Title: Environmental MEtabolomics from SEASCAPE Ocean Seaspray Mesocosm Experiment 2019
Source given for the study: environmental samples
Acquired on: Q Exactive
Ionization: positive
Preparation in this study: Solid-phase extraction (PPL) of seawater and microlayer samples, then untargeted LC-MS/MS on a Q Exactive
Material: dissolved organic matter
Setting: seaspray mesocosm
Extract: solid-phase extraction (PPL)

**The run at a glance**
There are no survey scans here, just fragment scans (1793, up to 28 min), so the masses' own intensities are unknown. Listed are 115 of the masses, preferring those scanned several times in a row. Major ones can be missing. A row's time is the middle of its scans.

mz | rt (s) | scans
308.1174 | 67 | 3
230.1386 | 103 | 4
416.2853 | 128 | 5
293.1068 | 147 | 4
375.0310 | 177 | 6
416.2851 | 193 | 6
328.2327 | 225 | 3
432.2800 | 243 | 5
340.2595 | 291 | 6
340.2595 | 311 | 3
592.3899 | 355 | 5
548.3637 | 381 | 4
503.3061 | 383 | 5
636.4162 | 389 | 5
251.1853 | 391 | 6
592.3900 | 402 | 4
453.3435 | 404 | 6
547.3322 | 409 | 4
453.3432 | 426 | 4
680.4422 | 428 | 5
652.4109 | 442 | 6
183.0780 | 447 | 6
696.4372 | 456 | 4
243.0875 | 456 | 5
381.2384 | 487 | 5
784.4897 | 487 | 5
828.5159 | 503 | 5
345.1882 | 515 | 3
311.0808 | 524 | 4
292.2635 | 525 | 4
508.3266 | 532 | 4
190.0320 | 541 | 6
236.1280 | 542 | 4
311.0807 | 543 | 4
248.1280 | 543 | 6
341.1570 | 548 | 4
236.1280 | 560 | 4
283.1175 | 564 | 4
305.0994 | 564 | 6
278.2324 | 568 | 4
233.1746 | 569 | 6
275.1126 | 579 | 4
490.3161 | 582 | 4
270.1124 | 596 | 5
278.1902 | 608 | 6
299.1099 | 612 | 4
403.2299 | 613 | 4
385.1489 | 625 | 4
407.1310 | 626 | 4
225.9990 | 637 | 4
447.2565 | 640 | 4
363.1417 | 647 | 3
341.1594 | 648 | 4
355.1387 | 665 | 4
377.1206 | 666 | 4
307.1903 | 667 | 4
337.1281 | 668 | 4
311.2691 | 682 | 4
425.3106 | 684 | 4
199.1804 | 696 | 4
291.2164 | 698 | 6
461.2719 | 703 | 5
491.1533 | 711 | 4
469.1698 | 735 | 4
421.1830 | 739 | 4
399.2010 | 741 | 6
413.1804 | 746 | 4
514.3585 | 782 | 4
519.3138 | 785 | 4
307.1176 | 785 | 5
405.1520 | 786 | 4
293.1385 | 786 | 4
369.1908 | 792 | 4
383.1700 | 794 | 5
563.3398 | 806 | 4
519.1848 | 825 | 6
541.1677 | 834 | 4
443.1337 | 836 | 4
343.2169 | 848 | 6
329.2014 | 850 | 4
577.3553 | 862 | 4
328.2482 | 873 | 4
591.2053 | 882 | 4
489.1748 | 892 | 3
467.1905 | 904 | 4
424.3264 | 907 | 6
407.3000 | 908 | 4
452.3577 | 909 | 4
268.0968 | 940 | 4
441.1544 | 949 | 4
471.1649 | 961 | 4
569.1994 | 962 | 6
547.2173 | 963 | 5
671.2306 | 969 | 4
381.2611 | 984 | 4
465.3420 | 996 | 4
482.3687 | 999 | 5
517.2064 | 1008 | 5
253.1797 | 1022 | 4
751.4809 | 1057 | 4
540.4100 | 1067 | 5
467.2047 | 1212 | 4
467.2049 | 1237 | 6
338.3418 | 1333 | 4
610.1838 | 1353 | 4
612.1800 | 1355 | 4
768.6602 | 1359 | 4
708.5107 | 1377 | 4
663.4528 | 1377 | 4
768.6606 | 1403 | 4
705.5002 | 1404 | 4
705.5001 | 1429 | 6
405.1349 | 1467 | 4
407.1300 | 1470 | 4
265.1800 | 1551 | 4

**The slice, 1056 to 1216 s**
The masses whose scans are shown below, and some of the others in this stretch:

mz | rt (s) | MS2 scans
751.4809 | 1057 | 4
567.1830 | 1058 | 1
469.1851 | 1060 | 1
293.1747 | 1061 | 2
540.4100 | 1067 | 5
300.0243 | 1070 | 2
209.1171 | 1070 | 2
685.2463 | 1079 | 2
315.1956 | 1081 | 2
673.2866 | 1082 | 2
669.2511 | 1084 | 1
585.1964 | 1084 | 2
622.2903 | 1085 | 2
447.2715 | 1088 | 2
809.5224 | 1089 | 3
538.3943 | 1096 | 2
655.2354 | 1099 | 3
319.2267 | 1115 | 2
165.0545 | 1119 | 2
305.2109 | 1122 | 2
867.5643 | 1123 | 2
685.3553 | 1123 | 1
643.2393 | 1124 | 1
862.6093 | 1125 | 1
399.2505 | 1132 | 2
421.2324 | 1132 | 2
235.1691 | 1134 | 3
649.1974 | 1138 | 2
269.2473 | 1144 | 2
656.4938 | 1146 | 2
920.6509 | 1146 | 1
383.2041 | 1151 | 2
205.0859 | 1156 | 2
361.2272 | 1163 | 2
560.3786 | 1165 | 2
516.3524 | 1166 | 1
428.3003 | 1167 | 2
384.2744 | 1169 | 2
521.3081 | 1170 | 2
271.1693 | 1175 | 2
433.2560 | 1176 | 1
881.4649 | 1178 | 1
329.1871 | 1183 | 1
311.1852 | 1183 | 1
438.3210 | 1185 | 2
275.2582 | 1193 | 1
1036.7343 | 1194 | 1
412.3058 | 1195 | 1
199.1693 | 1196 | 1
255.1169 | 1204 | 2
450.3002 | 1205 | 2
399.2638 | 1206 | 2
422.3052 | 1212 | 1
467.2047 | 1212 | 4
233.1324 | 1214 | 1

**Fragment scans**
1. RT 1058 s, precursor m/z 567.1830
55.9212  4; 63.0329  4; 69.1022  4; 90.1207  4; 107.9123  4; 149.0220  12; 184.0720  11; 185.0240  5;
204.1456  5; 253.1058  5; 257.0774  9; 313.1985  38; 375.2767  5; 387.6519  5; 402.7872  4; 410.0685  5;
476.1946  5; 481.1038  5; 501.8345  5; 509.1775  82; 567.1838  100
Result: Best ion formula, uncertain: C28H32NaO11+. Estimated probability 0.72.
Peak assignments:
- 567.1838: C28H32NaO11+ precursor
- 509.1775: C26H30NaO9+
- 257.0774: C13H14NaO4+
- 253.1058: C13H17O5+

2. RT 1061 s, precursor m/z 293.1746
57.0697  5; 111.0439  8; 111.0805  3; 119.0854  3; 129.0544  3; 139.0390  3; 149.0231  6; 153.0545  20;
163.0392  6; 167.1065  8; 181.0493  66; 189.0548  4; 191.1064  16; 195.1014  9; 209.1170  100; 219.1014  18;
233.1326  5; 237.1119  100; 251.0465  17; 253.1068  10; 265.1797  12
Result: Likely formula C17H24O4 ([M+H]+, ion C17H25O4+). Estimated probability 0.82.
Peak assignments:
- 265.1797: C16H25O3+
- 237.1119: C13H17O4+
- 219.1014: C13H15O3+
- 209.1170: C12H17O3+
- 195.1014: C11H15O3+
- 191.1064: C12H15O2+
- 181.0493: C9H9O4+
- 167.1065: C10H15O2+
- 163.0392: C9H7O3+
- 153.0545: C8H9O3+
- 149.0231: C8H5O3+
- 111.0439: C6H7O2+
- 57.0697: C4H9+

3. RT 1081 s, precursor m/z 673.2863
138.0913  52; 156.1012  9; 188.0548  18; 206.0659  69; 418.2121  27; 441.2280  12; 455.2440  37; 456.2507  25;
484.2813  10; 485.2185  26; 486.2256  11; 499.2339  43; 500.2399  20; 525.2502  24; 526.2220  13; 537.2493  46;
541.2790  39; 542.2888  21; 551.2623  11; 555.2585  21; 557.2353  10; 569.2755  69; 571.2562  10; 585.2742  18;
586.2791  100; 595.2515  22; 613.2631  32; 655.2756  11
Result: Likely formula C36H40N4O9 ([M+H]+, ion C36H41N4O9+). Estimated probability 0.73.
Peak assignments:
- 655.2756: C36H39N4O8+
- 613.2631: C34H37N4O7+
- 595.2515: C31H37N3O9+•
- 586.2791: C35H40NO7+
- 542.2888: C34H40NO5+
- 526.2220: C32H32NO6+
- 485.2185: C28H29N4O4+
- 418.2121: C25H28N3O3+
- 206.0659: C7H12NO6+
- 188.0548: C7H10NO5+
- 156.1012: C8H14NO2+
- 138.0913: C8H12NO+

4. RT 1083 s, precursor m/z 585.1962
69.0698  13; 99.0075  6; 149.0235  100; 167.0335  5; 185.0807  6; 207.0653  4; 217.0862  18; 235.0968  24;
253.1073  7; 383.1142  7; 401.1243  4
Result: Likely formula C30H32O12 ([M+H]+, ion C30H33O12+). Estimated probability 0.84. Likely class: Carboxylic acids and derivatives.
Peak assignments:
- 253.1073: C13H17O5+
- 235.0968: C13H15O4+
- 217.0862: C13H13O3+
- 207.0653: C11H11O4+
- 185.0807: C9H13O4+
- 167.0335: C8H7O4+
- 149.0235: C8H5O3+
- 99.0075: C4H3O3+
- 69.0698: C5H9+

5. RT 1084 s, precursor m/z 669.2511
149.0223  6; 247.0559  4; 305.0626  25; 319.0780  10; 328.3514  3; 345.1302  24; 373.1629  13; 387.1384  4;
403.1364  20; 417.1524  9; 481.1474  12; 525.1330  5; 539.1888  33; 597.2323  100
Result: Best ion formula, uncertain: C33H42NaO13+. Estimated probability 0.58.
Peak assignments:
- 597.2323: C32H37O11+
- 403.1364: C19H24NaO8+
- 345.1302: C17H22NaO6+
- 319.0780: C14H16NaO7+
- 305.0626: C13H14NaO7+
- 149.0223: C8H5O3+

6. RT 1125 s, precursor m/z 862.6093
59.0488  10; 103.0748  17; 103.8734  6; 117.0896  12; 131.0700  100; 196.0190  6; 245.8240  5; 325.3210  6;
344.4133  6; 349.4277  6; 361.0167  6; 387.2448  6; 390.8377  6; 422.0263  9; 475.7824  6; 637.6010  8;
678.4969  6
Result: Fragments with one fitting formula: 131.0700 C6H11O3+, 59.0488 C3H7O+.

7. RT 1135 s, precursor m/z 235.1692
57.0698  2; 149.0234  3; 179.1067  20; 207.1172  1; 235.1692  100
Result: Likely 3,5-Ditert-butyl-4-hydroxybenzaldehyde, CC(C)(C)c1cc(C=O)cc(C(C)(C)C)c1O (C15H22O2, [M+H]+). Estimated probability 0.73.
Peak assignments:
- 235.1692: C15H23O2+ precursor
- 179.1067: C11H15O2+ (piece *c1cc(C=O)cc(C(C)(C)C)c1O)
- 57.0698: C4H9+ (piece *C(C)(C)C)
Ranked candidates for C15H22O2 [M+H]+:
- 3,5-Ditert-butyl-4-hydroxybenzaldehyde, CC(C)(C)c1cc(C=O)cc(C(C)(C)C)c1O 0.73
- 3,5-Di-tert-butylsalicylaldehyde, CC(C)(C)c1cc(C=O)c(O)c(C(C)(C)C)c1 0.19
- other 0.08

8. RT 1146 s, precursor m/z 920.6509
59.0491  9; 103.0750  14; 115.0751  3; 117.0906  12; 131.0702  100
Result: Best ion formula, uncertain: C45H94NO17+. Estimated probability 0.66.
Peak assignments:
- 131.0702: C6H11O3+
- 117.0906: C6H13O2+
- 103.0750: C5H11O2+
- 59.0491: C3H7O+
Ranked candidates for C45H90O17 [M+NH4]+:
- CC(O)COC(C)COC(C)COC(C)COC(C)COC(C)COC(C)COC(C)COC(C)COC(C)COC(C)COC(C)COC(C)COC(C)COC(C)C(=O)O (in silico) 0.12
- CC(O)COC(C)COC(C)COC(C)COC(C)COC(C)COC(C)COC(C)COC(C)COC(C)COC(C)COC(C)COC(C)COC(C)COCCC(=O)O 0.05
- other 0.83

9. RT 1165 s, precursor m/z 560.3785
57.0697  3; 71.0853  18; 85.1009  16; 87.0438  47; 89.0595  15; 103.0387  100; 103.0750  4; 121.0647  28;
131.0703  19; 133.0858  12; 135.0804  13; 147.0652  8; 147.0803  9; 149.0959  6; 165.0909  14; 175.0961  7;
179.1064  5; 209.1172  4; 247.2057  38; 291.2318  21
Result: [M+NH4]+ of C29H50O9; a weak lead is CCCCCCCCCc1ccc(OCCOCCOCCOCCOCCOCCOCC(=O)O)cc1 or something close to it. Estimated probability 0.52.
Peak assignments:
- 291.2318: C19H31O2+
- 247.2057: C17H27O+
- 179.1064: C11H15O2+
- 175.0961: C8H15O4+
- 165.0909: C10H13O2+
- 149.0959: C10H13O+
- 147.0803: C10H11O+
- 147.0652: C6H11O4+
- 135.0804: C9H11O+
- 133.0858: C6H13O3+
- 131.0703: C6H11O3+
- 121.0647: C8H9O+
- 103.0750: C5H11O2+
- 103.0387: C4H7O3+
- 89.0595: C4H9O2+
- 87.0438: C4H7O2+
- 85.1009: C6H13+
- 71.0853: C5H11+
Ranked candidates for C29H50O9 [M+NH4]+:
- CCCCCCCCCc1ccc(OCCOCCOCCOCCOCCOCCOCC(=O)O)cc1 0.36
- CCC(C)CCC(CC)c1ccc(OCCOCCOCCOCCOCCOCCOCC(=O)O)cc1 0.08
- other 0.56

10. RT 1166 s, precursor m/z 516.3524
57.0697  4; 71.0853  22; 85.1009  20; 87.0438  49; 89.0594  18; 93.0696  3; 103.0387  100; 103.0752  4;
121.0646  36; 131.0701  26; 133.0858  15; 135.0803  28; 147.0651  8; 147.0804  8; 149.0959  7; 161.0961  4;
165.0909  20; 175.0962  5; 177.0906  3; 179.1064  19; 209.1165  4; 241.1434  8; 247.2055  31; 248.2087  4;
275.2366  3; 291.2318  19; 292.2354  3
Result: [M+NH4]+ of C27H46O8; a weak lead is CCCCCCCCCc1ccc(OCCOCCOCCOCCOCCOCC(=O)O)cc1 or something close to it. Estimated probability 0.52.
Peak assignments:
- 291.2318: C19H31O2+
- 247.2055: C17H27O+
- 241.1434: C13H21O4+
- 209.1165: C12H17O3+
- 179.1064: C11H15O2+
- 175.0962: C8H15O4+
- 165.0909: C10H13O2+
- 161.0961: C11H13O+
- 149.0959: C10H13O+
- 147.0804: C10H11O+
- 147.0651: C6H11O4+
- 135.0803: C9H11O+
- 131.0701: C6H11O3+
- 121.0646: C8H9O+
- 103.0387: C4H7O3+
- 87.0438: C4H7O2+
- 85.1009: C6H13+
- 71.0853: C5H11+
- 57.0697: C4H9+
Ranked candidates for C27H46O8 [M+NH4]+:
- CCCCCCCCCc1ccc(OCCOCCOCCOCCOCCOCC(=O)O)cc1 0.42
- CCC(C)CCC(CC)c1ccc(OCCOCCOCCOCCOCCOCC(=O)O)cc1 0.08
- other 0.50

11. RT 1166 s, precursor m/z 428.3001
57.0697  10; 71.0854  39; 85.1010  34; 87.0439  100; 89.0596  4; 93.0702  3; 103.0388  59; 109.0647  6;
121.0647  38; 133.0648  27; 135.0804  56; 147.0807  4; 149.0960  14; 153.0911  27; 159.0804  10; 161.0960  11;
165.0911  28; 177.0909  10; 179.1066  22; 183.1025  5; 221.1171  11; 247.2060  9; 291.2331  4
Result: [M+NH4]+ of C23H38O6; a weak lead is 2-[2-[2-[2-(4-nonylphenoxy)ethoxy]ethoxy]ethoxy]acetic acid, CCCCCCCCCc1ccc(OCCOCCOCCOCC(=O)O)cc1 or something close to it. Estimated probability 0.51.
Peak assignments:
- 247.2060: C17H27O+
- 221.1171: C13H17O3+
- 179.1066: C11H15O2+
- 177.0909: C11H13O2+
- 165.0911: C10H13O2+
- 161.0960: C11H13O+
- 159.0804: C11H11O+
- 153.0911: C9H13O2+
- 149.0960: C10H13O+
- 147.0807: C10H11O+
- 135.0804: C9H11O+
- 133.0648: C9H9O+
- 121.0647: C8H9O+
- 109.0647: C7H9O+
- 103.0388: C4H7O3+
- 87.0439: C4H7O2+
- 85.1010: C6H13+
- 71.0854: C5H11+
- 57.0697: C4H9+
Ranked candidates for C23H38O6 [M+NH4]+:
- 2-[2-[2-[2-(4-nonylphenoxy)ethoxy]ethoxy]ethoxy]acetic acid, CCCCCCCCCc1ccc(OCCOCCOCCOCC(=O)O)cc1 0.11
- CCC(C)CCC(CC)c1ccc(OCCOCCOCCOCC(=O)O)cc1 0.08
- other 0.81

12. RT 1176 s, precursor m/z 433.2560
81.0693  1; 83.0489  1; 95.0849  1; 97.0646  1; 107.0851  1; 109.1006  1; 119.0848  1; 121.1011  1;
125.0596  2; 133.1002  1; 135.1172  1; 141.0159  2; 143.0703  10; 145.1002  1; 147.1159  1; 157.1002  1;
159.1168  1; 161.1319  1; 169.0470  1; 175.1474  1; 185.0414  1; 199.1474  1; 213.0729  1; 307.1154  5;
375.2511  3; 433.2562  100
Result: Best ion formula, uncertain: C23H38NaO6+. Another ion of the same compound would help confirm this. Estimated probability 0.53.
Peak assignments:
- 433.2562: C23H38NaO6+ precursor
- 307.1154: C14H20NaO6+
- 213.0729: C8H14NaO5+
- 199.1474: C15H19+
- 185.0414: C6H10NaO5+
- 175.1474: C13H19+
- 169.0470: C6H10NaO4+
- 161.1319: C12H17+
- 159.1168: C12H15+
- 157.1002: C12H13+
- 147.1159: C11H15+
- 145.1002: C11H13+
- 143.0703: C7H11O3+
- 141.0159: C4H6NaO4+
- 135.1172: C10H15+
- 133.1002: C10H13+
- 125.0596: C7H9O2+
- 121.1011: C9H13+
- 119.0848: C9H11+
- 109.1006: C8H13+
- 107.0851: C8H11+
- 97.0646: C6H9O+
- 95.0849: C7H11+
- 83.0489: C5H7O+
- 81.0693: C6H9+

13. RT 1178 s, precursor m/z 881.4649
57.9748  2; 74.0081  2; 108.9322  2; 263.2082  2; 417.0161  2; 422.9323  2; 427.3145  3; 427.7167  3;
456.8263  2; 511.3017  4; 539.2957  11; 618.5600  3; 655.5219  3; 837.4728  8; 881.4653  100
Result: The ion is C47H70NaO14+. A better scan would help confirm this.

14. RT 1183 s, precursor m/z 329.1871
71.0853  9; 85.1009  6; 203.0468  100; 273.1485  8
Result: Fragments with one fitting formula: 85.1009 C6H13+, 71.0853 C5H11+. Ranked ion formulas (unconfirmed): C17H30O4P+, score 0.24.

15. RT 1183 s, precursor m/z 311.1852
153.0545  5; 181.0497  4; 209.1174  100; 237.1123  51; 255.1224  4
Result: Likely formula C17H26O5 ([M+H]+, ion C17H27O5+). Estimated probability 0.83.
Peak assignments:
- 237.1123: C13H17O4+
- 209.1174: C12H17O3+
- 153.0545: C8H9O3+

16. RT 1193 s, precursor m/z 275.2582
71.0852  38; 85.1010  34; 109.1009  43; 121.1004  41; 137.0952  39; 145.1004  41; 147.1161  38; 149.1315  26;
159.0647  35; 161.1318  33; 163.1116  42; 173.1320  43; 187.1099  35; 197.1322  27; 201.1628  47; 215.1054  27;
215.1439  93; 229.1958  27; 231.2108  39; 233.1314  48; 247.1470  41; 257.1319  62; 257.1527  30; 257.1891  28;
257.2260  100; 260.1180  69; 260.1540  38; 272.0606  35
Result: The ion is C16H35O3+. A better scan would help confirm this.

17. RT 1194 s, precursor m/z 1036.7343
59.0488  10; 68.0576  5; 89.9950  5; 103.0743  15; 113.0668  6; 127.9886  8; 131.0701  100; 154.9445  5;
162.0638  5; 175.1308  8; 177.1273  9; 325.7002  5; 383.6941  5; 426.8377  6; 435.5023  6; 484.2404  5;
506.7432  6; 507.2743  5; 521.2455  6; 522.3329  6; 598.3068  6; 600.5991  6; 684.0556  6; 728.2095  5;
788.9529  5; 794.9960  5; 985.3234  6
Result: Fragments with one fitting formula: 131.0701 C6H11O3+, 59.0488 C3H7O+.

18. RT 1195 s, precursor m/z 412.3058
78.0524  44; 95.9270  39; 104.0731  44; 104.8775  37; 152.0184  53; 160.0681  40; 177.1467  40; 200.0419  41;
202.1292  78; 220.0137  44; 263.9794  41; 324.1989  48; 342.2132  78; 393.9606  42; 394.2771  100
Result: The ion is C23H42NO5+. A better scan would help confirm this.

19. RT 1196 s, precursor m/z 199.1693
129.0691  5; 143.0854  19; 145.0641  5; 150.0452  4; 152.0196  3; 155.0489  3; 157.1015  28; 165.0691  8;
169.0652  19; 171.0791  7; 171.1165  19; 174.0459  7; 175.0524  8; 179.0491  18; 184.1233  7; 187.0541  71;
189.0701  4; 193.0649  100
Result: Best ion formula, uncertain: C12H23O2+. The call may need more than this one scan.

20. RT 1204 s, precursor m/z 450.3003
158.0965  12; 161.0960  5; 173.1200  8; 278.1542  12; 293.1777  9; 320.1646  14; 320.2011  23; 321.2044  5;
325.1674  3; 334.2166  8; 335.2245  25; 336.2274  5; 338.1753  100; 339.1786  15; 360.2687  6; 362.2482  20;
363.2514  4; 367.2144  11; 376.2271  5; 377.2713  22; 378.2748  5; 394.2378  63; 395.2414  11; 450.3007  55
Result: Likely formula C29H39NO3 ([M+H]+, ion C29H40NO3+). Estimated probability 0.73.
Peak assignments:
- 450.3007: C29H40NO3+ precursor
- 394.2378: C25H32NO3+
- 377.2713: C26H35NO+•
- 376.2271: C25H30NO2+
- 367.2144: C23H29NO3+•
- 362.2482: C25H32NO+
- 360.2687: C26H34N+
- 338.1753: C21H24NO3+
- 335.2245: C23H29NO+•
- 334.2166: C23H28NO+
- 320.2011: C22H26NO+
- 320.1646: C21H22NO2+
- 278.1542: C19H20NO+
- 161.0960: C11H13O+
- 158.0965: C11H12N+

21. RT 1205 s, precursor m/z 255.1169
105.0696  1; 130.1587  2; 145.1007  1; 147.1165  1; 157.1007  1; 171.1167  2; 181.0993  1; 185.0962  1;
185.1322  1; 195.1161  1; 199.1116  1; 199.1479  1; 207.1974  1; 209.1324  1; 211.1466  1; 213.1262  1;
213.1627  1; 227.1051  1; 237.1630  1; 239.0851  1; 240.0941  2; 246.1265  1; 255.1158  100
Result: Fragments with one fitting formula: 147.1165 C11H15+, 145.1007 C11H13+, 105.0696 C8H9+.

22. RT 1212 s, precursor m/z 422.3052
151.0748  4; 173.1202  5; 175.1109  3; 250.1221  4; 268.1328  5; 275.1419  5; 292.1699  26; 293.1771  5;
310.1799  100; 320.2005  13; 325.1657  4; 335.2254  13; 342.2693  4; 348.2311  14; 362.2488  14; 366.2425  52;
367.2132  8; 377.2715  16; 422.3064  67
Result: Best ion formula, uncertain: C28H40NO2+. Estimated probability 0.65.
Peak assignments:
- 422.3064: C28H40NO2+ precursor
- 377.2715: C26H35NO+•
- 366.2425: C24H32NO2+
- 348.2311: C24H30NO+
- 320.2005: C22H26NO+
- 310.1799: C20H24NO2+
- 292.1699: C20H22NO+
- 268.1328: C17H18NO2+

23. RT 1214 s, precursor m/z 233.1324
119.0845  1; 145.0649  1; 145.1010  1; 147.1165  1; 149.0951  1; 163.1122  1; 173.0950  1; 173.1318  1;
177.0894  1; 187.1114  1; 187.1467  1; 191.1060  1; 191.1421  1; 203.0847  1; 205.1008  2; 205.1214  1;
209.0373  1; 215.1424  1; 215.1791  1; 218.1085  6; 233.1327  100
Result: Best ion formula, uncertain: C18H17+. Estimated probability 0.65.
Peak assignments:
- 233.1327: C18H17+ precursor
- 218.1085: C17H14+•
- 205.1008: C16H13+
- 203.0847: C16H11+
- 145.1010: C11H13+
- 119.0845: C9H11+

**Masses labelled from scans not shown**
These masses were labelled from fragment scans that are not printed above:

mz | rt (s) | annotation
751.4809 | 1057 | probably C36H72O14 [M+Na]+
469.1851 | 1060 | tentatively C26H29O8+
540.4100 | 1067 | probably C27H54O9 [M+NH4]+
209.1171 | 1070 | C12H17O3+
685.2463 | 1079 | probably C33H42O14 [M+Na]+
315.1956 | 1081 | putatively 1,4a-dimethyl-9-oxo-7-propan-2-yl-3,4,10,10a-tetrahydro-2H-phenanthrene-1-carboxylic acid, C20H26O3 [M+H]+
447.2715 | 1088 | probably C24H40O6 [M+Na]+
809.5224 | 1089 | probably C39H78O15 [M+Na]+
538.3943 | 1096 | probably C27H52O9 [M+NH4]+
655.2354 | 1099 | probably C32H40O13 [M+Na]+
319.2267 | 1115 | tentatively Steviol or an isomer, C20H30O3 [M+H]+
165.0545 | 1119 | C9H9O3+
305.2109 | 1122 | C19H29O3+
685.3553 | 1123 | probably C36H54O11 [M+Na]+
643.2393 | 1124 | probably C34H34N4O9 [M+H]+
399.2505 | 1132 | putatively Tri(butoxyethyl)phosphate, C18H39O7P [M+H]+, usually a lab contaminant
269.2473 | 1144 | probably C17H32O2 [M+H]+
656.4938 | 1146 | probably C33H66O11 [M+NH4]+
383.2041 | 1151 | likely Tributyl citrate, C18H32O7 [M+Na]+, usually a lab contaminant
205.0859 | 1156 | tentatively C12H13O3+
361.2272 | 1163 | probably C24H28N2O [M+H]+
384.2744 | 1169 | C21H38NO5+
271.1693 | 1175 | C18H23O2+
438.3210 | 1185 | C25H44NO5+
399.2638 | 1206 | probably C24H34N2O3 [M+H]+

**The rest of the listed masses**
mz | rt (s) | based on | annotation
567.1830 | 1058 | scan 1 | tentatively C28H32NaO11+
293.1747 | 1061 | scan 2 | probably C17H24O4 [M+H]+
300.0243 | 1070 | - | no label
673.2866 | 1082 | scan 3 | probably C36H40N4O9 [M+H]+
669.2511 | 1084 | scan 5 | tentatively C33H42NaO13+
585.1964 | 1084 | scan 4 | probably C30H32O12 [M+H]+
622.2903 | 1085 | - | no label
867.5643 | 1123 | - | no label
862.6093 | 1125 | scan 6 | no label
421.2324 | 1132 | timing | probably [M+Na]+ of the molecule that gives 399.2505 (putatively Tri(butoxyethyl)phosphate), usually a lab contaminant
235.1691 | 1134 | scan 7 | likely 3,5-Ditert-butyl-4-hydroxybenzaldehyde, C15H22O2 [M+H]+, usually a lab contaminant
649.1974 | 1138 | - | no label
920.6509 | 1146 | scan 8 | tentatively C45H94NO17+
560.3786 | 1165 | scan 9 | tentatively CCCCCCCCCc1ccc(OCCOCCOCCOCCOCCOCCOCC(=O)O)cc1 or an isomer, C29H50O9 [M+NH4]+, usually a lab contaminant
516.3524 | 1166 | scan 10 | tentatively CCCCCCCCCc1ccc(OCCOCCOCCOCCOCCOCC(=O)O)cc1 or an isomer, C27H46O8 [M+NH4]+, usually a lab contaminant
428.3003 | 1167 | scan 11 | tentatively 2-[2-[2-[2-(4-nonylphenoxy)ethoxy]ethoxy]ethoxy]acetic acid or an isomer, C23H38O6 [M+NH4]+, usually a lab contaminant
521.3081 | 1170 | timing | probably [M+Na]+ of the molecule that gives 516.3524 (tentatively CCCCCCCCCc1ccc(OCCOCCOCCOCCOCCOCC(=O)O)cc1 or an isomer), usually a lab contaminant
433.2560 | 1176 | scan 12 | tentatively C23H38NaO6+
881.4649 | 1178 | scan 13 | probably C47H70NaO14+
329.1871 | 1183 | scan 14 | no label
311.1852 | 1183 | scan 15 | probably C17H26O5 [M+H]+
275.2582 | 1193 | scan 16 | probably C16H35O3+
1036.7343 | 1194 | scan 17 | no label
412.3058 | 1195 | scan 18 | probably C23H42NO5+
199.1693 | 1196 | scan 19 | tentatively C12H23O2+
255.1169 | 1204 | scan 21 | no label
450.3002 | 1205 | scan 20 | probably C29H39NO3 [M+H]+
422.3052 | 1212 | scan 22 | tentatively C28H40NO2+
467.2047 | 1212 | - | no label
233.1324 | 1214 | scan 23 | tentatively C18H17+

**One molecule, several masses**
- At 1132 s, 2 masses probably come from one molecule, putatively Tri(butoxyethyl)phosphate (C18H39O7P), usually a lab contaminant: 399.2505 [M+H]+ and 421.2324 [M+Na]+.
- At 1166 s, 2 masses probably come from one molecule, tentatively CCCCCCCCCc1ccc(OCCOCCOCCOCCOCCOCC(=O)O)cc1 or an isomer (C27H46O8), usually a lab contaminant: 516.3524 [M+NH4]+ and 521.3081 [M+Na]+.